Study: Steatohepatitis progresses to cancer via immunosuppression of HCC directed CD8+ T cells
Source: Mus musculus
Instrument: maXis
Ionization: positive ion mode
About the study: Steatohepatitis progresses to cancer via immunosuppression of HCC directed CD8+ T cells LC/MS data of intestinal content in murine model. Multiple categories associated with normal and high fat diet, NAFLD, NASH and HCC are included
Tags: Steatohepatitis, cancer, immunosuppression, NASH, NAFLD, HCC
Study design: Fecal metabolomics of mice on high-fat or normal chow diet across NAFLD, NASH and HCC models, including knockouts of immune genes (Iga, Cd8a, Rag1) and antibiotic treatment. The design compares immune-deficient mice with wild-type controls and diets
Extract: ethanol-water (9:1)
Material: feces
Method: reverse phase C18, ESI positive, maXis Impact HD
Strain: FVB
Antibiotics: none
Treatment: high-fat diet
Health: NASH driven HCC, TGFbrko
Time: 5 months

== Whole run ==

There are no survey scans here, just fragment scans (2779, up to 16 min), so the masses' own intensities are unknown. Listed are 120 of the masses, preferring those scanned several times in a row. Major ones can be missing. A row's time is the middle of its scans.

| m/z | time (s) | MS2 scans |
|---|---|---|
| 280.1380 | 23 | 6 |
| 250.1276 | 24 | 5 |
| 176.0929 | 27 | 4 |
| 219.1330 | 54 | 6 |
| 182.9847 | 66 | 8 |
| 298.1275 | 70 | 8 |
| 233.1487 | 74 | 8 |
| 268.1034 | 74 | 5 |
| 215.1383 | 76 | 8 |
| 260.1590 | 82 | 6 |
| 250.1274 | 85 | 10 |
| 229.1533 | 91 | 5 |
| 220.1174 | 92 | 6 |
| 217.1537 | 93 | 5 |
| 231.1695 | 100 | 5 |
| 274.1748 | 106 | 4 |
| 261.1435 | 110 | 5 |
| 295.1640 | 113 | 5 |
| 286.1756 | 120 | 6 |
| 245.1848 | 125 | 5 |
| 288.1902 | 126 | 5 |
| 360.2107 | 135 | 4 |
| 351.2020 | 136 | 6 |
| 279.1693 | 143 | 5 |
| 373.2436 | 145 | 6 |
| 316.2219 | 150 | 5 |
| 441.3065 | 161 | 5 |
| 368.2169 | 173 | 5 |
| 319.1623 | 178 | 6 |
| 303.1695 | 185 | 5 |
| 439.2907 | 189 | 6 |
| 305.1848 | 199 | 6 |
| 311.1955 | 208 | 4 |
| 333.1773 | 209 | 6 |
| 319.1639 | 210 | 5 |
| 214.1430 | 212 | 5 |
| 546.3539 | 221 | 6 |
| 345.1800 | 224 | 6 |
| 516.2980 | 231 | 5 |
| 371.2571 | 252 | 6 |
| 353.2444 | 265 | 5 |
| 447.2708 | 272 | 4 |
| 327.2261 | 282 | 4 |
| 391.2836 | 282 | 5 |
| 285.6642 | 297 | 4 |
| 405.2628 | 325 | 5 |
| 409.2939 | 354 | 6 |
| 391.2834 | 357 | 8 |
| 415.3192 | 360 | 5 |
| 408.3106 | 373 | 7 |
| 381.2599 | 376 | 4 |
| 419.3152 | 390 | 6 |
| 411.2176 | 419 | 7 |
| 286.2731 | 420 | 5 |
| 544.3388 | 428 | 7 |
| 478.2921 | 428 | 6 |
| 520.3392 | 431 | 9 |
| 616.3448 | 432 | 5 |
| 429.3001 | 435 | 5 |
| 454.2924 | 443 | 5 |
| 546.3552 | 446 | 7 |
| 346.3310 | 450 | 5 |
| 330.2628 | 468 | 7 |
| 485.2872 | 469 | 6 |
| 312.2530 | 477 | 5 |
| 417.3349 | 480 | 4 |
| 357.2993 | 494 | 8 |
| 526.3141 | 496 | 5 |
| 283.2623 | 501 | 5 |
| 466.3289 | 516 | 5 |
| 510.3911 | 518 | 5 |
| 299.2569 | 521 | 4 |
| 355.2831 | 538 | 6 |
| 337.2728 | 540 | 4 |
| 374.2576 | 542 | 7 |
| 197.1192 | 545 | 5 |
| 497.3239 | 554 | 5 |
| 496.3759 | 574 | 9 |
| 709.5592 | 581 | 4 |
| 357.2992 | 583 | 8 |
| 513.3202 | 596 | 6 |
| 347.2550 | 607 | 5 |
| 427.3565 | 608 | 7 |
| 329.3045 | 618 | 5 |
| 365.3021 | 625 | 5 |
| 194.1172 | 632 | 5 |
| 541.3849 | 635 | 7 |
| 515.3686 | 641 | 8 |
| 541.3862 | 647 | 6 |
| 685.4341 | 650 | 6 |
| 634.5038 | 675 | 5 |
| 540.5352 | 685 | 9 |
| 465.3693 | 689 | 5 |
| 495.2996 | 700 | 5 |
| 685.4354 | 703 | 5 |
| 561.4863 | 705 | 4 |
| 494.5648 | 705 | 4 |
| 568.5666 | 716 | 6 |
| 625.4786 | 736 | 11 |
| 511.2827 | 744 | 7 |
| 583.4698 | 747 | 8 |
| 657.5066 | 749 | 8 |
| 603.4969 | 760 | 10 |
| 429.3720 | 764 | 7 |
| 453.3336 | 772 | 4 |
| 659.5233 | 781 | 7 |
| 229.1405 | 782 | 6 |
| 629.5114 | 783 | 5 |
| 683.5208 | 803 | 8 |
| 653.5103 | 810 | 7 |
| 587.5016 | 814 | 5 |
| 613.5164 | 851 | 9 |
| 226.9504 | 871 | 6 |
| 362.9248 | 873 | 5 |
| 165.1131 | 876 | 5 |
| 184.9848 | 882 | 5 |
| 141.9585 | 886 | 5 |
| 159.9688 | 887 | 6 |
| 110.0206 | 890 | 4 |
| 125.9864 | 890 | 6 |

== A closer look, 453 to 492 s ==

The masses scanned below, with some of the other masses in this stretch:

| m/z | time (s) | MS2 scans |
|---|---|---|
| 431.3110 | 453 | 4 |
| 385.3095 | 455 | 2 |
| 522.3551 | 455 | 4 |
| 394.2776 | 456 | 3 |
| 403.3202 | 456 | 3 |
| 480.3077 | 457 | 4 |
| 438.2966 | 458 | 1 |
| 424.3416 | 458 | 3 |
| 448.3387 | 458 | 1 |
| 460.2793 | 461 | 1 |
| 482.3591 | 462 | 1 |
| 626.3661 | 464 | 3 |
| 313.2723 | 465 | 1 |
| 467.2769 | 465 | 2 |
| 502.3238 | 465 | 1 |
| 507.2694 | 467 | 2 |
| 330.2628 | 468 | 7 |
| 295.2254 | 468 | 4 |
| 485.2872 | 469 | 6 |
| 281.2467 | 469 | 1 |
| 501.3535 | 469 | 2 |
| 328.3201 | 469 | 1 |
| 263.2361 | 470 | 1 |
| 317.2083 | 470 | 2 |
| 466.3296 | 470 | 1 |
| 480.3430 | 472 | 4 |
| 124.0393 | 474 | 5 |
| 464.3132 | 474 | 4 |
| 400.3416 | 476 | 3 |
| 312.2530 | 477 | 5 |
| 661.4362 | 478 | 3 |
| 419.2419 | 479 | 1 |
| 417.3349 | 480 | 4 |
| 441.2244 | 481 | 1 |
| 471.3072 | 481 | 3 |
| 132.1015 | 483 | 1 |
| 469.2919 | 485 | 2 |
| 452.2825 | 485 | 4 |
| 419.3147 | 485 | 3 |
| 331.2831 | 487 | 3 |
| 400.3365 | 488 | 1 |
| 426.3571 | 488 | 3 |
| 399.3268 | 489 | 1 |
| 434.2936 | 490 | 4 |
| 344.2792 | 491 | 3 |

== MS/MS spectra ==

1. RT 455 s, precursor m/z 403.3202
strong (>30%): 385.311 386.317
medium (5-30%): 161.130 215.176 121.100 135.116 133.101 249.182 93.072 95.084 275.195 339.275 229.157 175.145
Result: Composition C26H43O3+; not identified further. Estimated probability 1.00. Likely class: Steroids and steroid derivatives.
Peaks:
m/z 385.311 C26H41O2+
m/z 229.157 C16H21O+
m/z 135.116 C10H15+
m/z 133.101 C10H13+
Candidates for C26H44O4 [M+H-H2O]+, with the chance of each:
CCOC(=O)CCC(C)C1CCC2C3CCC4CC(O)CCC4(C)C3CC(O)C12C (10%)
not listed (90%)

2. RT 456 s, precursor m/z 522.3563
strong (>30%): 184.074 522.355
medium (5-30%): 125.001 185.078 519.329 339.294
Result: Composition C26H53NO7P+; not identified further. Estimated probability 1.00. Likely class: Glycerophospholipids.
Peaks:
m/z 522.355 C26H53NO7P+ (precursor)
m/z 184.074 C5H15NO4P+
m/z 125.001 C2H6O4P+

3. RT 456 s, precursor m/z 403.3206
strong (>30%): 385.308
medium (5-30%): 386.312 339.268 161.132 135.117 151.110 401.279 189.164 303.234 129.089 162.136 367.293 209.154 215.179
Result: Composition C26H43O3+; not identified further. Estimated probability 0.99. Likely class: Steroids and steroid derivatives.
Peaks:
m/z 385.308 C26H41O2+
m/z 339.268 C24H35O+
m/z 215.179 C16H23+
m/z 209.154 C13H21O2+
m/z 189.164 C14H21+
m/z 161.132 C12H17+
m/z 135.117 C10H15+
Candidates, with the chance of each:
CC(CCC(C)C1CCC2C3CC=C4CC(O)CCC4(C)C3CCC12C)C(=O)O as [M+H]+ (14%)
CC(CC(C)C1CCC2C3C(O)C(C)C4CC(O)CCC4(C)C3CCC12C)C(=O)O as [M+H-H2O]+ (7%)
not listed (79%)

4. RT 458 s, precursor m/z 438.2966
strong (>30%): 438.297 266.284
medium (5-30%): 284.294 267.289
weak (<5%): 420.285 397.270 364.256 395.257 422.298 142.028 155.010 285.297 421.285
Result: Tentative: LPE O-16:1 (C21H44NO6P, [M+H]+).
Peaks:
m/z 438.297 C21H45NO6P+ (precursor)
m/z 420.285 C21H43NO5P+
m/z 284.294 C18H38NO+
m/z 266.284 C18H36N+
m/z 155.010 C3H8O5P+

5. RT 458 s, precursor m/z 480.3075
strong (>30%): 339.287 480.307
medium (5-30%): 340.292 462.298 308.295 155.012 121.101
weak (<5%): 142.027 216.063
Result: Lipid: LPE 18:1 (C23H46NO7P, [M+H]+). Double-bond position and branching are not determined.
Peaks:
m/z 480.307 C23H47NO7P+ (precursor)
m/z 462.298 C23H45NO6P+
m/z 339.287 C21H39O3+
m/z 308.295 C20H38NO+
m/z 216.063 C5H15NO6P+
m/z 142.027 C2H9NO4P+
m/z 121.101 C9H13+

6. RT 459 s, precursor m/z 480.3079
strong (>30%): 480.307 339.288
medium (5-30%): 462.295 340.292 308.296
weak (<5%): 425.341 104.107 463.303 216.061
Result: Fragments are those of a lysophosphatidylethanolamine. Mass fits LPE 18:1, C23H46NO7P, as [M+H]+.
Peaks:
m/z 480.307 C23H47NO7P+ (precursor)
m/z 462.295 C23H45NO6P+
m/z 339.288 C21H39O3+

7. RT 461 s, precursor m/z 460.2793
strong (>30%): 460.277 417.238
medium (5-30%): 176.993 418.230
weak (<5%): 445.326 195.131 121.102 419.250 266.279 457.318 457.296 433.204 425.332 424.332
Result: Comes out with scan 4, and the two masses fit one molecule, C21H44NO6P, as [M+H]+ there and [M+Na]+ here. Tentatively the lipid LPE O-16:1 (C21H44NO6P, [M+Na]+). This scan alone may not settle the call. Estimated probability 0.60.
Peaks:
m/z 460.277 C21H44NNaO6P+ (precursor)
m/z 419.250 C19H41NaO6P+
m/z 418.230 C18H38NNaO6P+
m/z 417.238 C19H39NaO6P+
m/z 121.102 C9H13+

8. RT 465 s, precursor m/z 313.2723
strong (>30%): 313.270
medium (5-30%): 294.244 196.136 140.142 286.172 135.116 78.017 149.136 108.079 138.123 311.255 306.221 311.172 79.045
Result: No confident match or formula.

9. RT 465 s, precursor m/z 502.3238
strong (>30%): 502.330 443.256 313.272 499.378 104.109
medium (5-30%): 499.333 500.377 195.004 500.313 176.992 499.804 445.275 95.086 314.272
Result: Composition C24H50NNaO6P+; not identified further. This scan alone may not settle the call.

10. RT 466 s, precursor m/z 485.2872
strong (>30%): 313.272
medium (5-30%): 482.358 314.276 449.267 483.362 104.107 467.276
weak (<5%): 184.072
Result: Tentative: LPG 16:0 (C22H45O9P, [M+H]+). The spectrum gives chain length, not branching or attachment site. Class: lysophosphatidylglycerol.
Peaks:
m/z 449.267 C22H42O7P+
m/z 313.272 C19H37O3+

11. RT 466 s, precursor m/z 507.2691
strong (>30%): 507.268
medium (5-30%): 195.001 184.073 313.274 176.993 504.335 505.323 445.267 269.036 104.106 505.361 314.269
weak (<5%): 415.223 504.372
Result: Comes out with scan 10, and together they fit one molecule, C22H45O9P, as [M+H]+ there and [M+Na]+ here. Without that clue: By mass alone: 104.106 C5H14NO+.

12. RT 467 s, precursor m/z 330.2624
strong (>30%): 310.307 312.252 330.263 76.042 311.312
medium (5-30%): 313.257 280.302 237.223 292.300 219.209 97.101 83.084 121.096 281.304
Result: Composition C18H36NO4+; not identified further. This scan alone may not settle the call. Much of the strong signal is not assigned to this ion.

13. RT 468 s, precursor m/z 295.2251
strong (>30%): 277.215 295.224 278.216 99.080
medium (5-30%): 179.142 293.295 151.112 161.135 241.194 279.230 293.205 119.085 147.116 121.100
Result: C18H31O3+; most likely C18H30O3 as [M+H]+. No structure assigned. Estimated probability 0.87.
Peaks:
m/z 295.224 C18H31O3+ (precursor)
m/z 277.215 C18H29O2+
m/z 241.194 C18H25+
m/z 179.142 C12H19O+
m/z 151.112 C10H15O+
m/z 147.116 C11H15+
m/z 121.100 C9H13+
m/z 119.085 C9H11+
m/z 99.080 C6H11O+

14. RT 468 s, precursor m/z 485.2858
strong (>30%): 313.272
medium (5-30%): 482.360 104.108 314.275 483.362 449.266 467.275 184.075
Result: Likely the lipid LPG 16:0 (C22H45O9P, [M+H]+). Estimated probability 0.89.
Peaks:
m/z 467.275 C22H44O8P+
m/z 449.266 C22H42O7P+
m/z 313.272 C19H37O3+

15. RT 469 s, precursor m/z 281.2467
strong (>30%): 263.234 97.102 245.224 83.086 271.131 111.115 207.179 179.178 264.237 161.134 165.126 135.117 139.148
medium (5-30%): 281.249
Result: Composition C18H33O2+; not identified further. This scan alone may not settle the call.

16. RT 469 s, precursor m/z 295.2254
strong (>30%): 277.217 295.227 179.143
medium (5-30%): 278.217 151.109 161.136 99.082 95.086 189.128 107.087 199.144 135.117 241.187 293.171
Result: Composition C18H31O3+; not identified further. Estimated probability 1.00.
Peaks:
m/z 295.227 C18H31O3+ (precursor)
m/z 277.217 C18H29O2+
m/z 179.143 C12H19O+
m/z 135.117 C10H15+
m/z 95.086 C7H11+

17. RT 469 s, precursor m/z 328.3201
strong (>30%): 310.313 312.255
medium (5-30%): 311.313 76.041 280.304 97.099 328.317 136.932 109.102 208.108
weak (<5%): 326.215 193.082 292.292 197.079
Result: Composition C20H42NO2+; not identified further.

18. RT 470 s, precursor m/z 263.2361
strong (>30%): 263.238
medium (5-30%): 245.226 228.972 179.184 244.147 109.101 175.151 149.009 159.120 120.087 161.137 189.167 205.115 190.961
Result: Composition C18H31O+; not identified further.

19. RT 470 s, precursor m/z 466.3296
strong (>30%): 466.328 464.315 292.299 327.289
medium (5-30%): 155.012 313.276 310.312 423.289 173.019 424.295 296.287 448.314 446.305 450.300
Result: Composition C23H49NO6P+; not identified further.

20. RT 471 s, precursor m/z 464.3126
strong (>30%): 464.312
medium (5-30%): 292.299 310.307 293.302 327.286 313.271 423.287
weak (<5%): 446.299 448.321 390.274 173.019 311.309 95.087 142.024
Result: Composition C23H47NO6P+; not identified further. This scan alone may not settle the call.

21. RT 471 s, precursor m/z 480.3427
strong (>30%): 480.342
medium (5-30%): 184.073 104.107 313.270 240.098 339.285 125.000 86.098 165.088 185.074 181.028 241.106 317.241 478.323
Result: Composition C24H51NO6P+; not identified further. This scan alone may not settle the call.

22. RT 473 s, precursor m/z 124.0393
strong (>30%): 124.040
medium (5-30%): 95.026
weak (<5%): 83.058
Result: Tentative composition C6H6NO2+. This scan alone may not settle the call.

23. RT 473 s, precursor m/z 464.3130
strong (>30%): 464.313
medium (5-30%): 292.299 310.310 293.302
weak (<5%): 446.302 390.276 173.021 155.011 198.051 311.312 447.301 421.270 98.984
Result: C23H47NO6P+; most likely C23H46NO6P as [M+H]+. No structure assigned. Estimated probability 0.98. Likely class: Glycerophospholipids.
Peaks:
m/z 464.313 C23H47NO6P+ (precursor)
m/z 446.302 C23H45NO5P+
m/z 421.270 C21H42O6P+
m/z 390.276 C20H41NO4P+
m/z 310.310 C20H40NO+
m/z 292.299 C20H38N+
m/z 173.021 C3H10O6P+
m/z 155.011 C3H8O5P+
m/z 98.984 H4O4P+
Candidates for C23H46NO6P [M+H]+, with the chance of each:
CCCCCC=CCC=CCCCCCCCCNCCOP(=O)(O)OCC(O)CO (in silico) (14%)
not listed (86%)

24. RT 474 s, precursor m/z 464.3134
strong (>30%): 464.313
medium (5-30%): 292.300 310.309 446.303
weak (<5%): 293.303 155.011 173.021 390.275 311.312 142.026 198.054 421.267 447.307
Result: C23H47NO6P+; most likely C23H46NO6P as [M+H]+. No structure assigned. Estimated probability 0.97. Likely class: Glycerophospholipids.
Peaks:
m/z 464.313 C23H47NO6P+ (precursor)
m/z 446.303 C23H45NO5P+
m/z 390.275 C20H41NO4P+
m/z 310.309 C20H40NO+
m/z 292.300 C20H38N+
m/z 173.021 C3H10O6P+
m/z 155.011 C3H8O5P+
m/z 142.026 C2H9NO4P+
Candidates for C23H46NO6P [M+H]+, with the chance of each:
CCCCCC=CCC=CCCCCCCCCNCCOP(=O)(O)OCC(O)CO (in silico) (14%)
not listed (86%)

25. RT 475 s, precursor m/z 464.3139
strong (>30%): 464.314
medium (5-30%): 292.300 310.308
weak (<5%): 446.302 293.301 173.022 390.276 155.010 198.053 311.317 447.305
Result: C23H47NO6P+; most likely C23H46NO6P as [M+H]+. No structure assigned. Estimated probability 0.97. Likely class: Glycerophospholipids.
Peaks:
m/z 464.314 C23H47NO6P+ (precursor)
m/z 446.302 C23H45NO5P+
m/z 390.276 C20H41NO4P+
m/z 310.308 C20H40NO+
m/z 292.300 C20H38N+
m/z 155.010 C3H8O5P+
Candidates for C23H46NO6P [M+H]+, with the chance of each:
CCCCCC=CCC=CCCCCCCCCNCCOP(=O)(O)OCC(O)CO (in silico) (14%)
not listed (86%)

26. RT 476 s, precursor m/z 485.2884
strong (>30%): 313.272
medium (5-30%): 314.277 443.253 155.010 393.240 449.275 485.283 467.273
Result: C22H45O9P, [M+H]+: LPG 16:0 or an isomer (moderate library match). Branching and the place of the chain on the backbone are not determined.
Peaks:
m/z 485.283 C22H46O9P+ (precursor)
m/z 313.272 C19H37O3+
m/z 155.010 C3H8O5P+

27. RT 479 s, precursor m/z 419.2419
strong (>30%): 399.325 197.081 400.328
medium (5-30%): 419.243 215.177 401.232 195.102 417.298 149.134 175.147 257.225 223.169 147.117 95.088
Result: Tentative composition C24H35O6+. This scan alone may not settle the call. Much of the strong signal is not assigned to this ion.

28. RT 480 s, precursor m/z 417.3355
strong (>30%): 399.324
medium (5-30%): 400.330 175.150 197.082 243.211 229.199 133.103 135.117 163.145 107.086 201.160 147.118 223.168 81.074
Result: Composition C27H45O3+; not identified further. Estimated probability 1.00. Likely class: Steroids and steroid derivatives.
Peaks:
m/z 400.330 C27H44O2+•
m/z 399.324 C27H43O2+
m/z 243.211 C18H27+
m/z 223.168 C14H23O2+
m/z 135.117 C10H15+
m/z 107.086 C8H11+
Candidates for C27H44O3 [M+H]+, with the chance of each:
Calcitriol, C=C1C(=CC=C2CCCC3(C)C2CCC3C(C)CCCC(C)(C)O)CC(O)CC1O (10%)
Secalciferol, C=C1CCC(O)CC1=CC=C1CCCC2(C)C1CCC2C(C)CCC(O)C(C)(C)O (7%)
3-hydroxy-5-cholestenoic acid, CC(CCCC(C)C1CCC2C3CC=C4CC(O)CCC4(C)C3CCC12C)C(=O)O (7%)
not listed (76%)

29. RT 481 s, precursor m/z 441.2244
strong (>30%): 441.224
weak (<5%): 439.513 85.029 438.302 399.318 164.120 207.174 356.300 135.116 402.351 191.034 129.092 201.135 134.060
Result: Tentative composition C24H34NaO6+. This scan alone may not settle the call.

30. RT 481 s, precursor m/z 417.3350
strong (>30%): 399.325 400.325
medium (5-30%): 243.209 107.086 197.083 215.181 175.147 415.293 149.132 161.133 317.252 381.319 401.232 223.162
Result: Composition C27H45O3+; not identified further. Estimated probability 1.00. Likely class: Steroids and steroid derivatives.
Peaks:
m/z 399.325 C27H43O2+
m/z 243.209 C18H27+
m/z 175.147 C13H19+
m/z 149.132 C11H17+
m/z 107.086 C8H11+
Candidates for C27H44O3 [M+H]+, with the chance of each:
3-hydroxy-5-cholestenoic acid, CC(CCCC(C)C1CCC2C3CC=C4CC(O)CCC4(C)C3CCC12C)C(=O)O (5%)
Calcitriol, C=C1C(=CC=C2CCCC3(C)C2CCC3C(C)CCCC(C)(C)O)CC(O)CC1O (5%)
Secalciferol, C=C1CCC(O)CC1=CC=C1CCCC2(C)C1CCC2C(C)CCC(O)C(C)(C)O (4%)
not listed (86%)

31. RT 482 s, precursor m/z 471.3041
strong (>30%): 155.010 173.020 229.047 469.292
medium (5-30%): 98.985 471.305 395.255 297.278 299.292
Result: Tentatively the lipid LPG O-16:0 (C22H47O8P, [M+H]+). Estimated probability 0.62.
Peaks:
m/z 471.305 C22H48O8P+ (precursor)
m/z 395.255 C19H40O6P+
m/z 299.292 C19H39O2+
m/z 297.278 C19H37O2+
m/z 229.047 C6H14O7P+
m/z 173.020 C3H10O6P+
m/z 155.010 C3H8O5P+
m/z 98.985 H4O4P+

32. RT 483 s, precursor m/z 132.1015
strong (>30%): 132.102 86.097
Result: Tentative composition C6H14NO2+. This scan alone may not settle the call.

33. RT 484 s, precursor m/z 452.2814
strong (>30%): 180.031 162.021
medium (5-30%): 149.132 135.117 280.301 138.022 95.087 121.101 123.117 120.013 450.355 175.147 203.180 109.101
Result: [M+H]+ of C25H41NO4S; best candidate, uncertain: CC(=O)NC(CS(=O)CC=C(C)CCC=C(C)CCC=C(C)CCC=C(C)C)C(=O)O. Estimated probability 0.53.
Peaks:
m/z 280.301 C19H38N+
m/z 203.180 C15H23+
m/z 180.031 C5H10NO4S+
m/z 175.147 C13H19+
m/z 162.021 C5H8NO3S+
m/z 149.132 C11H17+
m/z 138.022 C3H8NO3S+
m/z 135.117 C10H15+
m/z 123.117 C9H15+
m/z 121.101 C9H13+
m/z 109.101 C8H13+
Candidates for C25H41NO4S [M+H]+, with the chance of each:
CC(=O)NC(CS(=O)CC=C(C)CCC=C(C)CCC=C(C)CCC=C(C)C)C(=O)O (53%)
not listed (47%)

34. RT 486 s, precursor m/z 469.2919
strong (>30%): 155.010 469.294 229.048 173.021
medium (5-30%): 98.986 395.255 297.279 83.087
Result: [M+H]+ of LPG O-16:1, C22H45O8P. Estimated probability 0.92.
Peaks:
m/z 469.294 C22H46O8P+ (precursor)
m/z 395.255 C19H40O6P+
m/z 297.279 C19H37O2+
m/z 173.021 C3H10O6P+
m/z 155.010 C3H8O5P+

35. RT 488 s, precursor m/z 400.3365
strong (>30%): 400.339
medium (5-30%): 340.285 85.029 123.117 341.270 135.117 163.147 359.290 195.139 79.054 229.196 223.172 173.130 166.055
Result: By mass alone: 163.147 C12H19+, 135.117 C10H15+, 123.117 C9H15+, 85.029 C4H5O2+, 79.054 C6H7+.

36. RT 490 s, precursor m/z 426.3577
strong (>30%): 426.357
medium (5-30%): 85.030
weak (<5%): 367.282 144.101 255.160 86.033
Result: Lipid: CAR 18:1 (C25H47NO4, [M+H]+).
Peaks:
m/z 426.357 C25H48NO4+ (precursor)
m/z 367.282 C22H39O4+
m/z 255.160 C14H23O4+
m/z 144.101 C7H14NO2+

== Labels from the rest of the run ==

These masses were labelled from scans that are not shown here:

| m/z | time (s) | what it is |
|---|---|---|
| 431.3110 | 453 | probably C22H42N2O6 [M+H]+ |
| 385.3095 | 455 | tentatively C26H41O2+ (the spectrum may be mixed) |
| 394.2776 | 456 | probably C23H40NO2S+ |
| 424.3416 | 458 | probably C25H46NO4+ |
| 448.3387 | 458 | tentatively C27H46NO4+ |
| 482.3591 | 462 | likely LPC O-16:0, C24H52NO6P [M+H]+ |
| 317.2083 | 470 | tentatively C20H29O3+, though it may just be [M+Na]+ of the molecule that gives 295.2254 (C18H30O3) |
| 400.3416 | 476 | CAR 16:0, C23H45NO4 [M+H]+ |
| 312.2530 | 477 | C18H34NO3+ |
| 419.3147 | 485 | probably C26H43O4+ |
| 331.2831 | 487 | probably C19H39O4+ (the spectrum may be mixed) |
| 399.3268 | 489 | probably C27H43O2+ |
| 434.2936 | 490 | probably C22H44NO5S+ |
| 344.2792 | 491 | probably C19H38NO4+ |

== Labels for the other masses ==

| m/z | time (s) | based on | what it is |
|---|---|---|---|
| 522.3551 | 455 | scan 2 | C26H53NO7P+ |
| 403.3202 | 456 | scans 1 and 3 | C26H43O3+ |
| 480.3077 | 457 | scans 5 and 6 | LPE 18:1, C23H46NO7P [M+H]+ |
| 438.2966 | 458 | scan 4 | tentatively LPE O-16:1 or an isomer, C21H44NO6P [M+H]+ |
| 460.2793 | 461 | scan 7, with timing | probably [M+Na]+ of the molecule that gives 438.2966 (tentatively LPE O-16:1 or an isomer) |
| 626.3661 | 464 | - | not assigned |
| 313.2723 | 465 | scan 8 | not assigned |
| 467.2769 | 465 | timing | probably [M+H-H2O]+ of the molecule that gives 485.2872 (likely LPG 16:0) |
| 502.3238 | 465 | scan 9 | probably C24H50NNaO6P+ |
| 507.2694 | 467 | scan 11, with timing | probably [M+Na]+ of the molecule that gives 485.2872 (likely LPG 16:0) |
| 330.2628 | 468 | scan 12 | probably C18H36NO4+ (the spectrum may be mixed) |
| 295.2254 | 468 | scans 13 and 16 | probably C18H30O3 [M+H]+ |
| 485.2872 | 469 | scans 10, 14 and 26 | likely LPG 16:0, C22H45O9P [M+H]+ |
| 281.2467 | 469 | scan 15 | probably C18H33O2+ |
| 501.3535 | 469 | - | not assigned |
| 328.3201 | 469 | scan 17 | probably C20H42NO2+ |
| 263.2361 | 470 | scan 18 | probably C18H31O+ |
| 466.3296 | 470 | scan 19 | probably C23H49NO6P+ |
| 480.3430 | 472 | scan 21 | probably C24H51NO6P+ |
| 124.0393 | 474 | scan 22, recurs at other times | tentatively C6H6NO2+ (perhaps background, or a peak's tail) |
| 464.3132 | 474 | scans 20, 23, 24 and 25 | probably C23H46NO6P [M+H]+ |
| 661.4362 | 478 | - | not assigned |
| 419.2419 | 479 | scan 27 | tentatively C24H35O6+ (the spectrum may be mixed) |
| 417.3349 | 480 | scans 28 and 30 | C27H45O3+ |
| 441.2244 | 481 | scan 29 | tentatively C24H34NaO6+ |
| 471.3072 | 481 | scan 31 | tentatively LPG O-16:0, C22H47O8P [M+H]+ |
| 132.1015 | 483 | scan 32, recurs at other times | tentatively C6H14NO2+ (perhaps background, or a peak's tail) |
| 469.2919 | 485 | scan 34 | LPG O-16:1, C22H45O8P [M+H]+ |
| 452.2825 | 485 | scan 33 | tentatively CC(=O)NC(CS(=O)CC=C(C)CCC=C(C)CCC=C(C)CCC=C(C)C)C(=O)O, C25H41NO4S [M+H]+ |
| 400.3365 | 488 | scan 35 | not assigned |
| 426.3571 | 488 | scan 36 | CAR 18:1, C25H47NO4 [M+H]+ |

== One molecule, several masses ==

- At 458 s, 2 masses probably come from one molecule, tentatively LPE O-16:1 or an isomer (C21H44NO6P): 438.2966 [M+H]+ and 460.2793 [M+Na]+.
- At 469 s, 3 masses probably come from one molecule, likely LPG 16:0 (C22H45O9P): 485.2872 [M+H]+, 507.2694 [M+Na]+ and 467.2769 [M+H-H2O]+.